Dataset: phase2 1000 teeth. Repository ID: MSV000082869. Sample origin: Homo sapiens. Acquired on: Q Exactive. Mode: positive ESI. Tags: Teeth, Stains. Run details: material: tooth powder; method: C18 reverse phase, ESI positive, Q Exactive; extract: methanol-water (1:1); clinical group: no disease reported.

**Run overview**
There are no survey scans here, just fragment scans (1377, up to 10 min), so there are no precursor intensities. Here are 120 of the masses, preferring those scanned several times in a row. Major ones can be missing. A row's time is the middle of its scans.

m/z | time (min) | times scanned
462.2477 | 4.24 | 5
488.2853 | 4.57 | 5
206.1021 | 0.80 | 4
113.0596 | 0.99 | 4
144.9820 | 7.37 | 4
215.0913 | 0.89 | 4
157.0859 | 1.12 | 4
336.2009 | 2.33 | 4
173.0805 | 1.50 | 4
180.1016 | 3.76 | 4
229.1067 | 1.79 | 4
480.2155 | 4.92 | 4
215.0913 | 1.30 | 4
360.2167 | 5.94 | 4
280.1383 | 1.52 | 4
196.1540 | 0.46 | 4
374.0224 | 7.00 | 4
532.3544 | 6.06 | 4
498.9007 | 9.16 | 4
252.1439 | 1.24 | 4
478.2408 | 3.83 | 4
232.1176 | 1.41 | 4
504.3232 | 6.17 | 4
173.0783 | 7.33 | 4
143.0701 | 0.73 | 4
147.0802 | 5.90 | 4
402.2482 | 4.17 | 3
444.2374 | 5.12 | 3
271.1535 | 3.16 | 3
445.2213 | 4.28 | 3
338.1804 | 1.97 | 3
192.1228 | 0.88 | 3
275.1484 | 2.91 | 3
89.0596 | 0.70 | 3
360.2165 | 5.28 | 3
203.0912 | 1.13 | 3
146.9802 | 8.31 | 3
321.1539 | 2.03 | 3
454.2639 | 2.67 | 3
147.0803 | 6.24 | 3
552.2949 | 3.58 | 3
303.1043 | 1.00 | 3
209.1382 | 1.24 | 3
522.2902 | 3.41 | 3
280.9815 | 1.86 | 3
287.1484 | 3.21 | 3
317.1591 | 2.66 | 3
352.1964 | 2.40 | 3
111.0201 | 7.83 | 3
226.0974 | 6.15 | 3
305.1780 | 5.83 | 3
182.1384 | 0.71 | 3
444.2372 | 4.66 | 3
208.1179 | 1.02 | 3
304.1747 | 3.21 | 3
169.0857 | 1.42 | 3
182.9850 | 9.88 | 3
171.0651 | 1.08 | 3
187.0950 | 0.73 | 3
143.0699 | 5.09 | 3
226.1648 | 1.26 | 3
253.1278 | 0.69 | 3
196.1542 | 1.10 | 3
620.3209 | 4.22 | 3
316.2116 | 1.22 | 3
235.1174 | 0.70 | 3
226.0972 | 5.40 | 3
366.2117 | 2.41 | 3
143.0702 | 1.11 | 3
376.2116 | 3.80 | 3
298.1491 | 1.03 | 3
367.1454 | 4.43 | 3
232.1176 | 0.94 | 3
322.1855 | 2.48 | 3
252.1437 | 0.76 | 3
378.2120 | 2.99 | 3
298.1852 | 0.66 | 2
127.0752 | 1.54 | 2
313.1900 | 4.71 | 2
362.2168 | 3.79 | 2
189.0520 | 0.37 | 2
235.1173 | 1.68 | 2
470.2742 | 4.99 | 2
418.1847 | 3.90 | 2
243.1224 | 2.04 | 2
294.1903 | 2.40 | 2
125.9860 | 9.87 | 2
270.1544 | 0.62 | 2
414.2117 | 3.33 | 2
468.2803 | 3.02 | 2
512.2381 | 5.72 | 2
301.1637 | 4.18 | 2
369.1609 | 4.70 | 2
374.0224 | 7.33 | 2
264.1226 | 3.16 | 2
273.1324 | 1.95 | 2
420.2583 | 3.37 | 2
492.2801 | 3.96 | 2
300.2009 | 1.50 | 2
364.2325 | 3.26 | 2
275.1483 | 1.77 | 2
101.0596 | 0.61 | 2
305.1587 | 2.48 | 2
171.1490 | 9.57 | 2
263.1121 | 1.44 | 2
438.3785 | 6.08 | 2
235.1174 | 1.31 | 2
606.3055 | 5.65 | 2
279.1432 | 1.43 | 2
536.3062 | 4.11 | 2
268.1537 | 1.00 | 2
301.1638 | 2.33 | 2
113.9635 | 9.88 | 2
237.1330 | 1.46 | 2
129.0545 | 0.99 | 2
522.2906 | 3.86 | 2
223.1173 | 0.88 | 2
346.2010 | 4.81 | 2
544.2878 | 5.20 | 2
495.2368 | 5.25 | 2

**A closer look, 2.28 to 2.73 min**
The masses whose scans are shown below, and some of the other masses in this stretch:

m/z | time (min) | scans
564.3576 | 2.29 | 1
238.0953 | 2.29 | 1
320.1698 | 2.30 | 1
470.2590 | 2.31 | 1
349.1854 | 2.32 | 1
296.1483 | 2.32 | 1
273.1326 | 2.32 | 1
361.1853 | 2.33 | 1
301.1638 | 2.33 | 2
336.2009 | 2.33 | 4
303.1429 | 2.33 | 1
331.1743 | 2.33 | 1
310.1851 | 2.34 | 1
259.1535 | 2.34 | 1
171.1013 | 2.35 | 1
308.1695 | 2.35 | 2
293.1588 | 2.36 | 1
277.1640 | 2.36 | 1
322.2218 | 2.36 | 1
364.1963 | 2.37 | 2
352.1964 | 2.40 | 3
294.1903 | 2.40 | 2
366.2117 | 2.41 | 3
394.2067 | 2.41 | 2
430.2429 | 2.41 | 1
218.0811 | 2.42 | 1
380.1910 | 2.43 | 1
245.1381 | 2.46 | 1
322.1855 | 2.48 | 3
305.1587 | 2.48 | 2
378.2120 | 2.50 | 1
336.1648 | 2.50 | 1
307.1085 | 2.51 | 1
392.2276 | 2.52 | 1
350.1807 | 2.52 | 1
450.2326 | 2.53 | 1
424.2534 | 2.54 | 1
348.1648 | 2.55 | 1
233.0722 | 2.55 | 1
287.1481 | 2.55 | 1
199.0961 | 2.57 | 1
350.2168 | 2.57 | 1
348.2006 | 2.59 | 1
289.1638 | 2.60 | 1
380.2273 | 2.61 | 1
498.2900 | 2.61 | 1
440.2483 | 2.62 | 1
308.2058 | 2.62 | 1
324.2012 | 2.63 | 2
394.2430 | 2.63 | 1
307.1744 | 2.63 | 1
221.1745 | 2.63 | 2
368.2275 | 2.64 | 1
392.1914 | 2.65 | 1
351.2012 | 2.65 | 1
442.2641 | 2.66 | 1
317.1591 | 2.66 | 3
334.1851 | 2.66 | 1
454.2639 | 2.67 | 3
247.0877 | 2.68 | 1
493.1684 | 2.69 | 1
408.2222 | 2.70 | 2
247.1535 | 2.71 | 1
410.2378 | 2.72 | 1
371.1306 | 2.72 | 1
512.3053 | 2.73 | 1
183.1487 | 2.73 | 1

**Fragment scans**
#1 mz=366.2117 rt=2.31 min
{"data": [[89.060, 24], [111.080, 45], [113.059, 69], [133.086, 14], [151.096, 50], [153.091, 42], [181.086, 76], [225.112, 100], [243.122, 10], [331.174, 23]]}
Ion formula probably C16H32NO8+. Another ion of the same compound would help confirm this. (p = 0.78).
Peak assignments:
- m/z 331.174 C16H27O7+ (H2O + NH3 lost)
- m/z 181.086 C10H13O3+
- m/z 153.091 C9H13O2+
- m/z 151.096 C6H15O4+
- m/z 133.086 C6H13O3+
- m/z 113.059 C6H9O2+
- m/z 111.080 C7H11O+
- m/z 89.060 C4H9O2+

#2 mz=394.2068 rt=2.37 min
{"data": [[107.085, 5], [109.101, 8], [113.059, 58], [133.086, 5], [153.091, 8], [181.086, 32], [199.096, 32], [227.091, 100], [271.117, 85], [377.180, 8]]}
Low-mass fragments fit 113.059 C6H9O2+, 109.101 C8H13+, 107.085 C8H11+. No confident formula. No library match.

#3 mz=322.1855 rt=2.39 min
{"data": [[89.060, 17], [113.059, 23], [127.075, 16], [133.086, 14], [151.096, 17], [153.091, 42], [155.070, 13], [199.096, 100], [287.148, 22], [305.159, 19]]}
Likely formula C14H24O7 ([M+NH4]+, ion C14H28NO7+). (p = 0.80).
Peak assignments:
- m/z 305.159 C14H25O7+ (NH3 lost)
- m/z 287.148 C14H23O6+ (H2O + NH3 lost)
- m/z 155.070 C8H11O3+
- m/z 153.091 C9H13O2+
- m/z 151.096 C6H15O4+
- m/z 133.086 C6H13O3+
- m/z 127.075 C7H11O2+
- m/z 113.059 C6H9O2+
- m/z 89.060 C4H9O2+

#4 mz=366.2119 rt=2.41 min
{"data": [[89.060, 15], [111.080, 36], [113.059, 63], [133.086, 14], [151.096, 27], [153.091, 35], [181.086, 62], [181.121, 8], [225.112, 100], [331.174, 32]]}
Likely formula C16H28O8 ([M+NH4]+, ion C16H32NO8+). This scan alone may not settle the call. (p = 0.79).
Peak assignments:
- m/z 331.174 C16H27O7+ (H2O + NH3 lost)
- m/z 181.086 C10H13O3+
- m/z 153.091 C9H13O2+
- m/z 151.096 C6H15O4+
- m/z 133.086 C6H13O3+
- m/z 113.059 C6H9O2+
- m/z 111.080 C7H11O+
- m/z 89.060 C4H9O2+

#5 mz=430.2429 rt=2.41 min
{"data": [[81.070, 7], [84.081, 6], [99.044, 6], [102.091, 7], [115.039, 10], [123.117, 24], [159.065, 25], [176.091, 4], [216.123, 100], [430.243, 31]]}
The ion is C21H36NO8+. (p = 0.99). Likely class: Carboxylic acids and derivatives.
Peak assignments:
- m/z 430.243 C21H36NO8+ precursor
- m/z 216.123 C10H18NO4+
- m/z 176.091 C7H14NO4+
- m/z 159.065 C7H11O4+
- m/z 123.117 C9H15+
- m/z 115.039 C5H7O3+
- m/z 102.091 C5H12NO+
- m/z 99.044 C5H7O2+
- m/z 84.081 C5H10N+
- m/z 81.070 C6H9+

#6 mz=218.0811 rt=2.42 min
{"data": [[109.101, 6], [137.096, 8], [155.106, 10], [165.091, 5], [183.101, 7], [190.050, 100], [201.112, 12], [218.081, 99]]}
Ion formula probably C12H12NO3+. (p = 0.76).
Peak assignments:
- m/z 218.081 C12H12NO3+ precursor
- m/z 190.050 C10H8NO3+ (C2H4 lost)

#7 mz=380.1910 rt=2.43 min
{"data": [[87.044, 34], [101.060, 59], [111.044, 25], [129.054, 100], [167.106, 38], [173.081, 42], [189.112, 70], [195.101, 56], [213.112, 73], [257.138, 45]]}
Likely formula C16H26O9 ([M+NH4]+, ion C16H30NO9+). (p = 0.86).
Peak assignments:
- m/z 257.138 C13H21O5+
- m/z 213.112 C11H17O4+
- m/z 195.101 C11H15O3+
- m/z 189.112 C9H17O4+
- m/z 173.081 C8H13O4+
- m/z 167.106 C10H15O2+
- m/z 129.054 C6H9O3+
- m/z 111.044 C6H7O2+
- m/z 101.060 C5H9O2+
- m/z 87.044 C4H7O2+

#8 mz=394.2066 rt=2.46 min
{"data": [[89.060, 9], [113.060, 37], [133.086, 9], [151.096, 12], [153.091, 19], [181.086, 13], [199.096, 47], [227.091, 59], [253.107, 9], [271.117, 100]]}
Low-mass fragments fit 151.096 C6H15O4+, 133.086 C6H13O3+, 113.060 C6H9O2+, 89.060 C4H9O2+. No confident formula. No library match.

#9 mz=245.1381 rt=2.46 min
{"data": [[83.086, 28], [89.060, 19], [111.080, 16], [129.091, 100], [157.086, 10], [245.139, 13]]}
Ion formula probably C12H21O5+. (p = 0.68).
Peak assignments:
- m/z 245.139 C12H21O5+ precursor
- m/z 157.086 C8H13O3+ (C4H8O2 lost)
- m/z 129.091 C7H13O2+
- m/z 111.080 C7H11O+
- m/z 89.060 C4H9O2+
- m/z 83.086 C6H11+

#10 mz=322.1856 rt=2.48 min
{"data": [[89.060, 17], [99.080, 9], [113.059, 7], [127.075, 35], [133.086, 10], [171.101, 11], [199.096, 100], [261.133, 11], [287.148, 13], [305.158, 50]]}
Likely formula C14H24O7 ([M+NH4]+, ion C14H28NO7+). (p = 0.92).
Peak assignments:
- m/z 305.158 C14H25O7+ (NH3 lost)
- m/z 287.148 C14H23O6+ (H2O + NH3 lost)
- m/z 261.133 C12H21O6+ (C2H7NO lost)
- m/z 171.101 C9H15O3+
- m/z 133.086 C6H13O3+
- m/z 127.075 C7H11O2+
- m/z 113.059 C6H9O2+
- m/z 99.080 C6H11O+
- m/z 89.060 C4H9O2+

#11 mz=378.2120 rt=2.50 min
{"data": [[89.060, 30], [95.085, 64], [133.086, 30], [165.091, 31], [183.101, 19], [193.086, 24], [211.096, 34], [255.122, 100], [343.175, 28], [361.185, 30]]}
Ion formula probably C17H32NO8+. The call may need more than this one scan. (p = 0.51).
Peak assignments:
- m/z 361.185 C17H29O8+ (NH3 lost)
- m/z 343.175 C17H27O7+ (H2O + NH3 lost)
- m/z 193.086 C11H13O3+
- m/z 183.101 C10H15O3+
- m/z 165.091 C10H13O2+
- m/z 133.086 C6H13O3+
- m/z 95.085 C7H11+
- m/z 89.060 C4H9O2+

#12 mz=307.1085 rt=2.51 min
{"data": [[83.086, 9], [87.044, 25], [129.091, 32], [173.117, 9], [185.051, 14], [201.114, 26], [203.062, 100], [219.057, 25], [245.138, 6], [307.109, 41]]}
Low-mass fragments fit 129.091 C7H13O2+, 87.044 C4H7O2+, 83.086 C6H11+. No confident formula. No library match.

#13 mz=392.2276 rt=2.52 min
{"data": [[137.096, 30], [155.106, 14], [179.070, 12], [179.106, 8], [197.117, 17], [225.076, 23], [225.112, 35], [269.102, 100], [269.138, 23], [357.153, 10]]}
Low-mass fragments fit 155.106 C9H15O2+, 137.096 C9H13O+. No confident formula. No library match.

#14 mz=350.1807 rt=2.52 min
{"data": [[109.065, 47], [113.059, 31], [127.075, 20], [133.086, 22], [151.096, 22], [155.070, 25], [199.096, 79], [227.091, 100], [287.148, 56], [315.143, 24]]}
Likely formula C15H24O8 ([M+NH4]+, ion C15H28NO8+). (p = 0.93).
Peak assignments:
- m/z 315.143 C15H23O7+ (H2O + NH3 lost)
- m/z 287.148 C14H23O6+ (CH5NO2 lost)
- m/z 199.096 C10H15O4+
- m/z 155.070 C8H11O3+
- m/z 151.096 C6H15O4+
- m/z 133.086 C6H13O3+
- m/z 127.075 C7H11O2+
- m/z 113.059 C6H9O2+
- m/z 109.065 C7H9O+

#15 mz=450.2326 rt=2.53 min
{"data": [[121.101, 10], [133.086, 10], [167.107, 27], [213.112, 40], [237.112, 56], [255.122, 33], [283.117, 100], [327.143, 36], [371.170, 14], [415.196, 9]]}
Low-mass fragments fit 133.086 C6H13O3+, 121.101 C9H13+. No confident formula. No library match.

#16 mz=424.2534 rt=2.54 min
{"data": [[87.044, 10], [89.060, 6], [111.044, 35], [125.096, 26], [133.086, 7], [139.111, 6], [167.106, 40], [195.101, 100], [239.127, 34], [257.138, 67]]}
Low-mass fragments fit 139.111 C9H15O+, 133.086 C6H13O3+, 125.096 C8H13O+, 111.044 C6H7O2+, 89.060 C4H9O2+, 87.044 C4H7O2+. No confident formula. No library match.

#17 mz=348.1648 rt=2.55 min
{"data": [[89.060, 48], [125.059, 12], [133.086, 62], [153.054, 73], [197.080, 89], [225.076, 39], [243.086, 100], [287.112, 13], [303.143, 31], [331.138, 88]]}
Likely formula C15H22O8 ([M+NH4]+, ion C15H26NO8+). (p = 0.85).
Peak assignments:
- m/z 331.138 C15H23O8+ (NH3 lost)
- m/z 303.143 C14H23O7+ (CH3NO lost)
- m/z 287.112 C13H19O7+ (C2H7NO lost)
- m/z 243.086 C11H15O6+
- m/z 197.080 C10H13O4+
- m/z 153.054 C8H9O3+
- m/z 133.086 C6H13O3+
- m/z 125.059 C7H9O2+
- m/z 89.060 C4H9O2+

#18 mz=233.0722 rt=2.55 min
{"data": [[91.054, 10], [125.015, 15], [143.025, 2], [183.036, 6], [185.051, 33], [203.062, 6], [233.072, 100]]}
Likely formula C13H13O2P ([M+H]+, ion C13H14O2P+). (p = 0.76). Likely class: Benzene and substituted derivatives.
Chance of each structure for C13H13O2P [M+H]+:
- (Diphenylphosphoryl)methanol, O=P(CO)(c1ccccc1)c1ccccc1, p=0.46
- none of these, p=0.54
Peak assignments:
- m/z 233.072 C13H14O2P+ precursor
- m/z 143.025 C6H8O2P+ (C7H6 lost)

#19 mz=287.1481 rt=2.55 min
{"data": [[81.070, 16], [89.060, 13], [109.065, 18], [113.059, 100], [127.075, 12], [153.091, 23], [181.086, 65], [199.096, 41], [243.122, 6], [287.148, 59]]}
Appears at about the same time as scan 3, and the two masses fit one molecule, C14H24O7, as [M+NH4]+ there and [M+H-H2O]+ here. So this ion is probably C14H23O6+.
Peak assignments:
- m/z 287.148 C14H23O6+ precursor
- m/z 243.122 C12H19O5+ (C2H4O lost)
- m/z 199.096 C10H15O4+ (C4H8O2 lost)
- m/z 181.086 C10H13O3+
- m/z 153.091 C9H13O2+
- m/z 127.075 C7H11O2+
- m/z 113.059 C6H9O2+
- m/z 109.065 C7H9O+
- m/z 89.060 C4H9O2+
- m/z 81.070 C6H9+

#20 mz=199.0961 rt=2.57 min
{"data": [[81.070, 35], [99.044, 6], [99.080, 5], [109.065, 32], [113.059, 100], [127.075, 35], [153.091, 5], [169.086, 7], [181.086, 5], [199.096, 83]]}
The ion is C10H15O4+. (p = 1.00).
Peak assignments:
- m/z 199.096 C10H15O4+ precursor
- m/z 181.086 C10H13O3+ (H2O lost)
- m/z 169.086 C9H13O3+ (CH2O lost)
- m/z 153.091 C9H13O2+ (CH2O2 lost)
- m/z 127.075 C7H11O2+ (C3H4O2 lost)
- m/z 113.059 C6H9O2+ (C4H6O2 lost)
- m/z 109.065 C7H9O+ (C3H6O3 lost)
- m/z 99.080 C6H11O+
- m/z 99.044 C5H7O2+
- m/z 81.070 C6H9+

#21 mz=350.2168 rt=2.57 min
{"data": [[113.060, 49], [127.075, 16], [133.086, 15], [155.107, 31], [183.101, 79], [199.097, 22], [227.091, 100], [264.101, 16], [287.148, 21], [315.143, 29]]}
Likely formula C16H28O7 ([M+NH4]+, ion C16H32NO7+). This scan alone may not settle the call. (p = 0.76).
Peak assignments:
- m/z 287.148 C14H23O6+
- m/z 183.101 C10H15O3+
- m/z 155.107 C9H15O2+
- m/z 133.086 C6H13O3+
- m/z 127.075 C7H11O2+
- m/z 113.060 C6H9O2+

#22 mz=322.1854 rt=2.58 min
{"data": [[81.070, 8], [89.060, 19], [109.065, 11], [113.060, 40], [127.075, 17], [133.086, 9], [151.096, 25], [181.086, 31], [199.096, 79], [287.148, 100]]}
Likely formula C14H24O7 ([M+NH4]+, ion C14H28NO7+). (p = 0.81).
Peak assignments:
- m/z 287.148 C14H23O6+ (H2O + NH3 lost)
- m/z 151.096 C6H15O4+
- m/z 133.086 C6H13O3+
- m/z 127.075 C7H11O2+
- m/z 113.060 C6H9O2+
- m/z 109.065 C7H9O+
- m/z 89.060 C4H9O2+
- m/z 81.070 C6H9+

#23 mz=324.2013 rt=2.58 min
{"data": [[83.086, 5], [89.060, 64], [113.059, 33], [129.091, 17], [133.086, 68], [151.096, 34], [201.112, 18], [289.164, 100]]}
Ion formula probably C14H30NO7+. (p = 0.51).
Peak assignments:
- m/z 289.164 C14H25O6+ (H2O + NH3 lost)
- m/z 151.096 C6H15O4+
- m/z 133.086 C6H13O3+
- m/z 129.091 C7H13O2+
- m/z 113.059 C6H9O2+
- m/z 89.060 C4H9O2+
- m/z 83.086 C6H11+

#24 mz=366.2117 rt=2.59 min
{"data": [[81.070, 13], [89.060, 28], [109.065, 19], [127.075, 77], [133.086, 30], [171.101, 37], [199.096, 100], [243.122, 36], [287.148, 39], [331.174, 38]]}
Likely formula C16H28O8 ([M+NH4]+, ion C16H32NO8+). (p = 0.83).
Peak assignments:
- m/z 331.174 C16H27O7+ (H2O + NH3 lost)
- m/z 287.148 C14H23O6+
- m/z 199.096 C10H15O4+
- m/z 171.101 C9H15O3+
- m/z 133.086 C6H13O3+
- m/z 127.075 C7H11O2+
- m/z 109.065 C7H9O+
- m/z 89.060 C4H9O2+
- m/z 81.070 C6H9+

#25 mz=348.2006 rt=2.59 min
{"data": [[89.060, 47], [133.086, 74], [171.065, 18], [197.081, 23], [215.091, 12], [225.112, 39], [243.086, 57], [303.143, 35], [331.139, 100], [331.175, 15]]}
Likely formula C16H26O7 ([M+NH4]+, ion C16H30NO7+). Much of the strong signal is not assigned to this ion.

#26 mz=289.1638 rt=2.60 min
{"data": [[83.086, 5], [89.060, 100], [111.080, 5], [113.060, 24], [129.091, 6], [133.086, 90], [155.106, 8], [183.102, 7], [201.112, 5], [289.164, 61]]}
Ion formula probably C14H25O6+. This scan alone may not settle the call. (p = 0.81).
Peak assignments:
- m/z 289.164 C14H25O6+ precursor
- m/z 201.112 C10H17O4+ (C4H8O2 lost)
- m/z 183.102 C10H15O3+
- m/z 155.106 C9H15O2+
- m/z 133.086 C6H13O3+
- m/z 129.091 C7H13O2+
- m/z 113.060 C6H9O2+
- m/z 111.080 C7H11O+
- m/z 89.060 C4H9O2+
- m/z 83.086 C6H11+

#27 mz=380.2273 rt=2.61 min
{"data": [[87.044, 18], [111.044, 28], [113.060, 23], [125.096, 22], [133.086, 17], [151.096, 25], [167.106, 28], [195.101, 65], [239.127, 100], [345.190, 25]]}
Likely formula C17H30O8 ([M+NH4]+, ion C17H34NO8+). (p = 0.91). Likely class: Fatty Acyls. This scan alone may not settle the call.
Chance of each structure for C17H30O8 [M+NH4]+:
- CC(CCCCCC1CCC(=O)O1)OC1OC(CO)C(O)C(O)C1O (in silico), p=0.05
- CCC(CCCC1CC1CC(=O)O)OC1OC(CO)C(O)C(O)C1O, p=0.04
- none of these, p=0.91
Peak assignments:
- m/z 345.190 C17H29O7+ (H2O + NH3 lost)
- m/z 195.101 C11H15O3+
- m/z 167.106 C10H15O2+
- m/z 151.096 C6H15O4+
- m/z 133.086 C6H13O3+
- m/z 125.096 C8H13O+
- m/z 113.060 C6H9O2+
- m/z 111.044 C6H7O2+
- m/z 87.044 C4H7O2+

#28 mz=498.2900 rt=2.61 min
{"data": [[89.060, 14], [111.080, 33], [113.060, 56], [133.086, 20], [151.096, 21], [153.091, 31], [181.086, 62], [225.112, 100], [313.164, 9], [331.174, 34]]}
Ion formula probably C22H44NO11+. (p = 0.57).
Peak assignments:
- m/z 225.112 C12H17O4+
- m/z 181.086 C10H13O3+
- m/z 153.091 C9H13O2+
- m/z 151.096 C6H15O4+
- m/z 133.086 C6H13O3+
- m/z 113.060 C6H9O2+
- m/z 111.080 C7H11O+
- m/z 89.060 C4H9O2+

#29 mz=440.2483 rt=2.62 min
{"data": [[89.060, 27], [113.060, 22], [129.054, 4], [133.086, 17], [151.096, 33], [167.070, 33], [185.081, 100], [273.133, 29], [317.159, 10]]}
Likely formula C19H34O10 ([M+NH4]+, ion C19H38NO10+). (p = 0.97).
Peak assignments:
- m/z 185.081 C9H13O4+
- m/z 167.070 C9H11O3+
- m/z 151.096 C6H15O4+
- m/z 133.086 C6H13O3+
- m/z 129.054 C6H9O3+
- m/z 113.060 C6H9O2+
- m/z 89.060 C4H9O2+

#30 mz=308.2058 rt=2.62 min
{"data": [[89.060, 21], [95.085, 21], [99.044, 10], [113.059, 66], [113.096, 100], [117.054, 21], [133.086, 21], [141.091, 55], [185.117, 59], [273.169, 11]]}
Ion formula probably C14H30NO6+. (p = 0.51).
Peak assignments:
- m/z 273.169 C14H25O5+ (H2O + NH3 lost)
- m/z 141.091 C8H13O2+
- m/z 133.086 C6H13O3+
- m/z 117.054 C5H9O3+
- m/z 113.096 C7H13O+
- m/z 113.059 C6H9O2+
- m/z 99.044 C5H7O2+
- m/z 95.085 C7H11+
- m/z 89.060 C4H9O2+

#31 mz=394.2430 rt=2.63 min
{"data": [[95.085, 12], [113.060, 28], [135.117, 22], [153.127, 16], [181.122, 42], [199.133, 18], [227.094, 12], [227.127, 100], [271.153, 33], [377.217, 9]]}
Ion formula probably C18H36NO8+. This scan alone may not settle the call. Much of the strong signal is not assigned to this ion.

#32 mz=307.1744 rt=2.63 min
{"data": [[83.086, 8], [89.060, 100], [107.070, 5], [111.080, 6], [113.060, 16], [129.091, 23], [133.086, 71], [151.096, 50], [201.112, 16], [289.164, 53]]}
Likely formula C14H26O7 ([M+H]+, ion C14H27O7+). (p = 0.98).
Peak assignments:
- m/z 289.164 C14H25O6+ (H2O lost)
- m/z 201.112 C10H17O4+
- m/z 151.096 C6H15O4+
- m/z 133.086 C6H13O3+
- m/z 129.091 C7H13O2+
- m/z 113.060 C6H9O2+
- m/z 111.080 C7H11O+
- m/z 107.070 C4H11O3+
- m/z 89.060 C4H9O2+
- m/z 83.086 C6H11+

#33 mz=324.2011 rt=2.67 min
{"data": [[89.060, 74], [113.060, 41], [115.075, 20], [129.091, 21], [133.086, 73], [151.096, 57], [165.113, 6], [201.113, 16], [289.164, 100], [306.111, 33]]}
Appears at about the same time as scan 32, and the two masses fit one molecule, C14H26O7, as [M+H]+ there and [M+NH4]+ here. The ion is then C14H30NO7+.
Peak assignments:
- m/z 289.164 C14H25O6+ (H2O + NH3 lost)
- m/z 151.096 C6H15O4+
- m/z 133.086 C6H13O3+
- m/z 129.091 C7H13O2+
- m/z 115.075 C6H11O2+
- m/z 113.060 C6H9O2+
- m/z 89.060 C4H9O2+

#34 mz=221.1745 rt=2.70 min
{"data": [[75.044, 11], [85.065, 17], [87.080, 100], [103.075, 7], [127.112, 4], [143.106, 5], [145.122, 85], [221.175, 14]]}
Likely formula C11H24O4 ([M+H]+, ion C11H25O4+). (p = 0.95). Likely class: Organooxygen compounds.
Peak assignments:
- m/z 221.175 C11H25O4+ precursor
- m/z 145.122 C8H17O2+ (C3H8O2 lost)
- m/z 143.106 C8H15O2+
- m/z 127.112 C8H15O+
- m/z 103.075 C5H11O2+
- m/z 87.080 C5H11O+
- m/z 85.065 C5H9O+
- m/z 75.044 C3H7O2+

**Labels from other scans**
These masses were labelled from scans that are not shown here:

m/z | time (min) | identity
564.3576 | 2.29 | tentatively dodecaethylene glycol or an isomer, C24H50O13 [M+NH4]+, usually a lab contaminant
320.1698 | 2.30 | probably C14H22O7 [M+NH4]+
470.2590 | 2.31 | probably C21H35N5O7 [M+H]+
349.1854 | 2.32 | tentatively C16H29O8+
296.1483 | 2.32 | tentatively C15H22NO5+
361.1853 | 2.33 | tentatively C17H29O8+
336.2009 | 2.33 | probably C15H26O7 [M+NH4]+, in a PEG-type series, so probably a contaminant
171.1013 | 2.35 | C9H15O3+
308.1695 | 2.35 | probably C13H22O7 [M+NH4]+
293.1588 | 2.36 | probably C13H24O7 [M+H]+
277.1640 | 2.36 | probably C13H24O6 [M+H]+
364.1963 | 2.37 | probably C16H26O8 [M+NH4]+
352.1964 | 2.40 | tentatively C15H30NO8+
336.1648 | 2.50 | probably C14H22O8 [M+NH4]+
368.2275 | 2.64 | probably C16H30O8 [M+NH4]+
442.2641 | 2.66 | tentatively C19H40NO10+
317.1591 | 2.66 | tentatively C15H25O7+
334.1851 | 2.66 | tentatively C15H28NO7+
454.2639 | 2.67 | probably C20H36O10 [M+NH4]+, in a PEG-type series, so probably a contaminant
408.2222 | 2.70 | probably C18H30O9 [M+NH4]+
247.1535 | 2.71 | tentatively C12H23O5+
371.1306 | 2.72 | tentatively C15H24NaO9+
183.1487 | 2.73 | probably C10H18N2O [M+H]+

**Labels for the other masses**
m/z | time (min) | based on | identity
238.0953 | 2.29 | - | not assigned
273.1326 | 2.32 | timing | probably [M+H-H2O]+ of the molecule that gives 308.1695 (C13H22O7)
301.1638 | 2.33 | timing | probably [M+H-H2O]+ of the molecule that gives 336.2009 (C15H26O7), in a PEG-type series, so probably a contaminant
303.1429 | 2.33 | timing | probably [M+H]+ of the molecule that gives 320.1698 (C14H22O7)
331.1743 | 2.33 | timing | probably [M+H-H2O]+ of the molecule that gives 366.2117 (C16H28O8), in a PEG-type series, so probably a contaminant
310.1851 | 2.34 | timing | probably [M+NH4]+ of the molecule that gives 293.1588 (C13H24O7)
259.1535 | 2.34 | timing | probably [M+H-H2O]+ of the molecule that gives 277.1640 (C13H24O6)
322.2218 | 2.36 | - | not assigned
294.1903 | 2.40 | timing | probably [M+NH4]+ of the molecule that gives 277.1640 (C13H24O6)
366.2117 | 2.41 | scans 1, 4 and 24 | probably C16H28O8 [M+NH4]+, in a PEG-type series, so probably a contaminant
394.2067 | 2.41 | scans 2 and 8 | not assigned
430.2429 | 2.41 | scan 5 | C21H36NO8+
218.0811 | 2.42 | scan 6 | tentatively C12H12NO3+
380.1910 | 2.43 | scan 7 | probably C16H26O9 [M+NH4]+
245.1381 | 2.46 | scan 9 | tentatively C12H21O5+
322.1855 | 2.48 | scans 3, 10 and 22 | probably C14H24O7 [M+NH4]+, in a PEG-type series, so probably a contaminant
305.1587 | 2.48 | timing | probably [M+H]+ of the molecule that gives 322.1855 (C14H24O7), in a PEG-type series, so probably a contaminant
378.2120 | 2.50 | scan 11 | tentatively C17H32NO8+
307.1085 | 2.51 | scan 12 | not assigned
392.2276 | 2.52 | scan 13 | not assigned
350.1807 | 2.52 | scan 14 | probably C15H24O8 [M+NH4]+
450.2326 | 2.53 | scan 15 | not assigned
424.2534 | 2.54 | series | probably a PEG-type polymer or detergent, in a series 44.026 Da apart in neutral mass
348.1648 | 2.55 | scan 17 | probably C15H22O8 [M+NH4]+
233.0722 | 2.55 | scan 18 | probably C13H13O2P [M+H]+
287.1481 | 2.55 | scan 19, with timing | probably [M+H-H2O]+ of the molecule that gives 322.1855 (C14H24O7), in a PEG-type series, so probably a contaminant
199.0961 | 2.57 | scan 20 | C10H15O4+
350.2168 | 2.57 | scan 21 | probably C16H28O7 [M+NH4]+
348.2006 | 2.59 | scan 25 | probably C16H26O7 [M+NH4]+ (the spectrum may be mixed)
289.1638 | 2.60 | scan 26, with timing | probably [M+H-H2O]+ of the molecule that gives 307.1744 (C14H26O7)
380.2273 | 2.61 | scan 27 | probably C17H30O8 [M+NH4]+, in a PEG-type series, so probably a contaminant
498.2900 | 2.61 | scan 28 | tentatively C22H44NO11+, in a PEG-type series, so probably a contaminant
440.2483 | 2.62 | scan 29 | probably C19H34O10 [M+NH4]+
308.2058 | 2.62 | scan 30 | tentatively C14H30NO6+
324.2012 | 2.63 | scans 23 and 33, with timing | probably [M+NH4]+ of the molecule that gives 307.1744 (C14H26O7)
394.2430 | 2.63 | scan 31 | tentatively C18H36NO8+ (the spectrum may be mixed)
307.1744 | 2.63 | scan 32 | probably C14H26O7 [M+H]+
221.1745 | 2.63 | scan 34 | probably C11H24O4 [M+H]+
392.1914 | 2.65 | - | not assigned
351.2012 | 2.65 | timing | probably [M+H]+ of the molecule that gives 368.2275 (C16H30O8)
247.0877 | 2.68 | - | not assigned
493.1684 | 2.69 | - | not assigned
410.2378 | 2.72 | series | probably a PEG-type polymer or detergent, in a series 44.026 Da apart in neutral mass
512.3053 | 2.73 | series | probably a PEG-type polymer or detergent, in a series 44.026 Da apart in neutral mass

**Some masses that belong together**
- At 2.30 min, 2 masses probably come from one molecule, C14H22O7: 320.1698 [M+NH4]+ and 303.1429 [M+H]+.
- At 2.33 min, 2 masses probably come from one molecule, C15H26O7, in a PEG-type series, so probably a contaminant: 336.2009 [M+NH4]+ and 301.1638 [M+H-H2O]+.
- At 2.35 min, 2 masses probably come from one molecule, C13H22O7: 308.1695 [M+NH4]+ and 273.1326 [M+H-H2O]+.
- At 2.36 min, 2 masses probably come from one molecule, C13H24O7: 293.1588 [M+H]+ and 310.1851 [M+NH4]+.
- At 2.36 min, 3 masses probably come from one molecule, C13H24O6: 277.1640 [M+H]+, 294.1903 [M+NH4]+ and 259.1535 [M+H-H2O]+.
- At 2.41 min, 2 masses probably come from one molecule, C16H28O8, in a PEG-type series, so probably a contaminant: 366.2117 [M+NH4]+ and 331.1743 [M+H-H2O]+.
- At 2.48 min, 3 masses probably come from one molecule, C14H24O7, in a PEG-type series, so probably a contaminant: 322.1855 [M+NH4]+, 305.1587 [M+H]+ and 287.1481 [M+H-H2O]+.
- At 2.63 min, 3 masses probably come from one molecule, C14H26O7: 307.1744 [M+H]+, 324.2012 [M+NH4]+ and 289.1638 [M+H-H2O]+.
- At 2.64 min, 2 masses probably come from one molecule, C16H30O8: 368.2275 [M+NH4]+ and 351.2012 [M+H]+.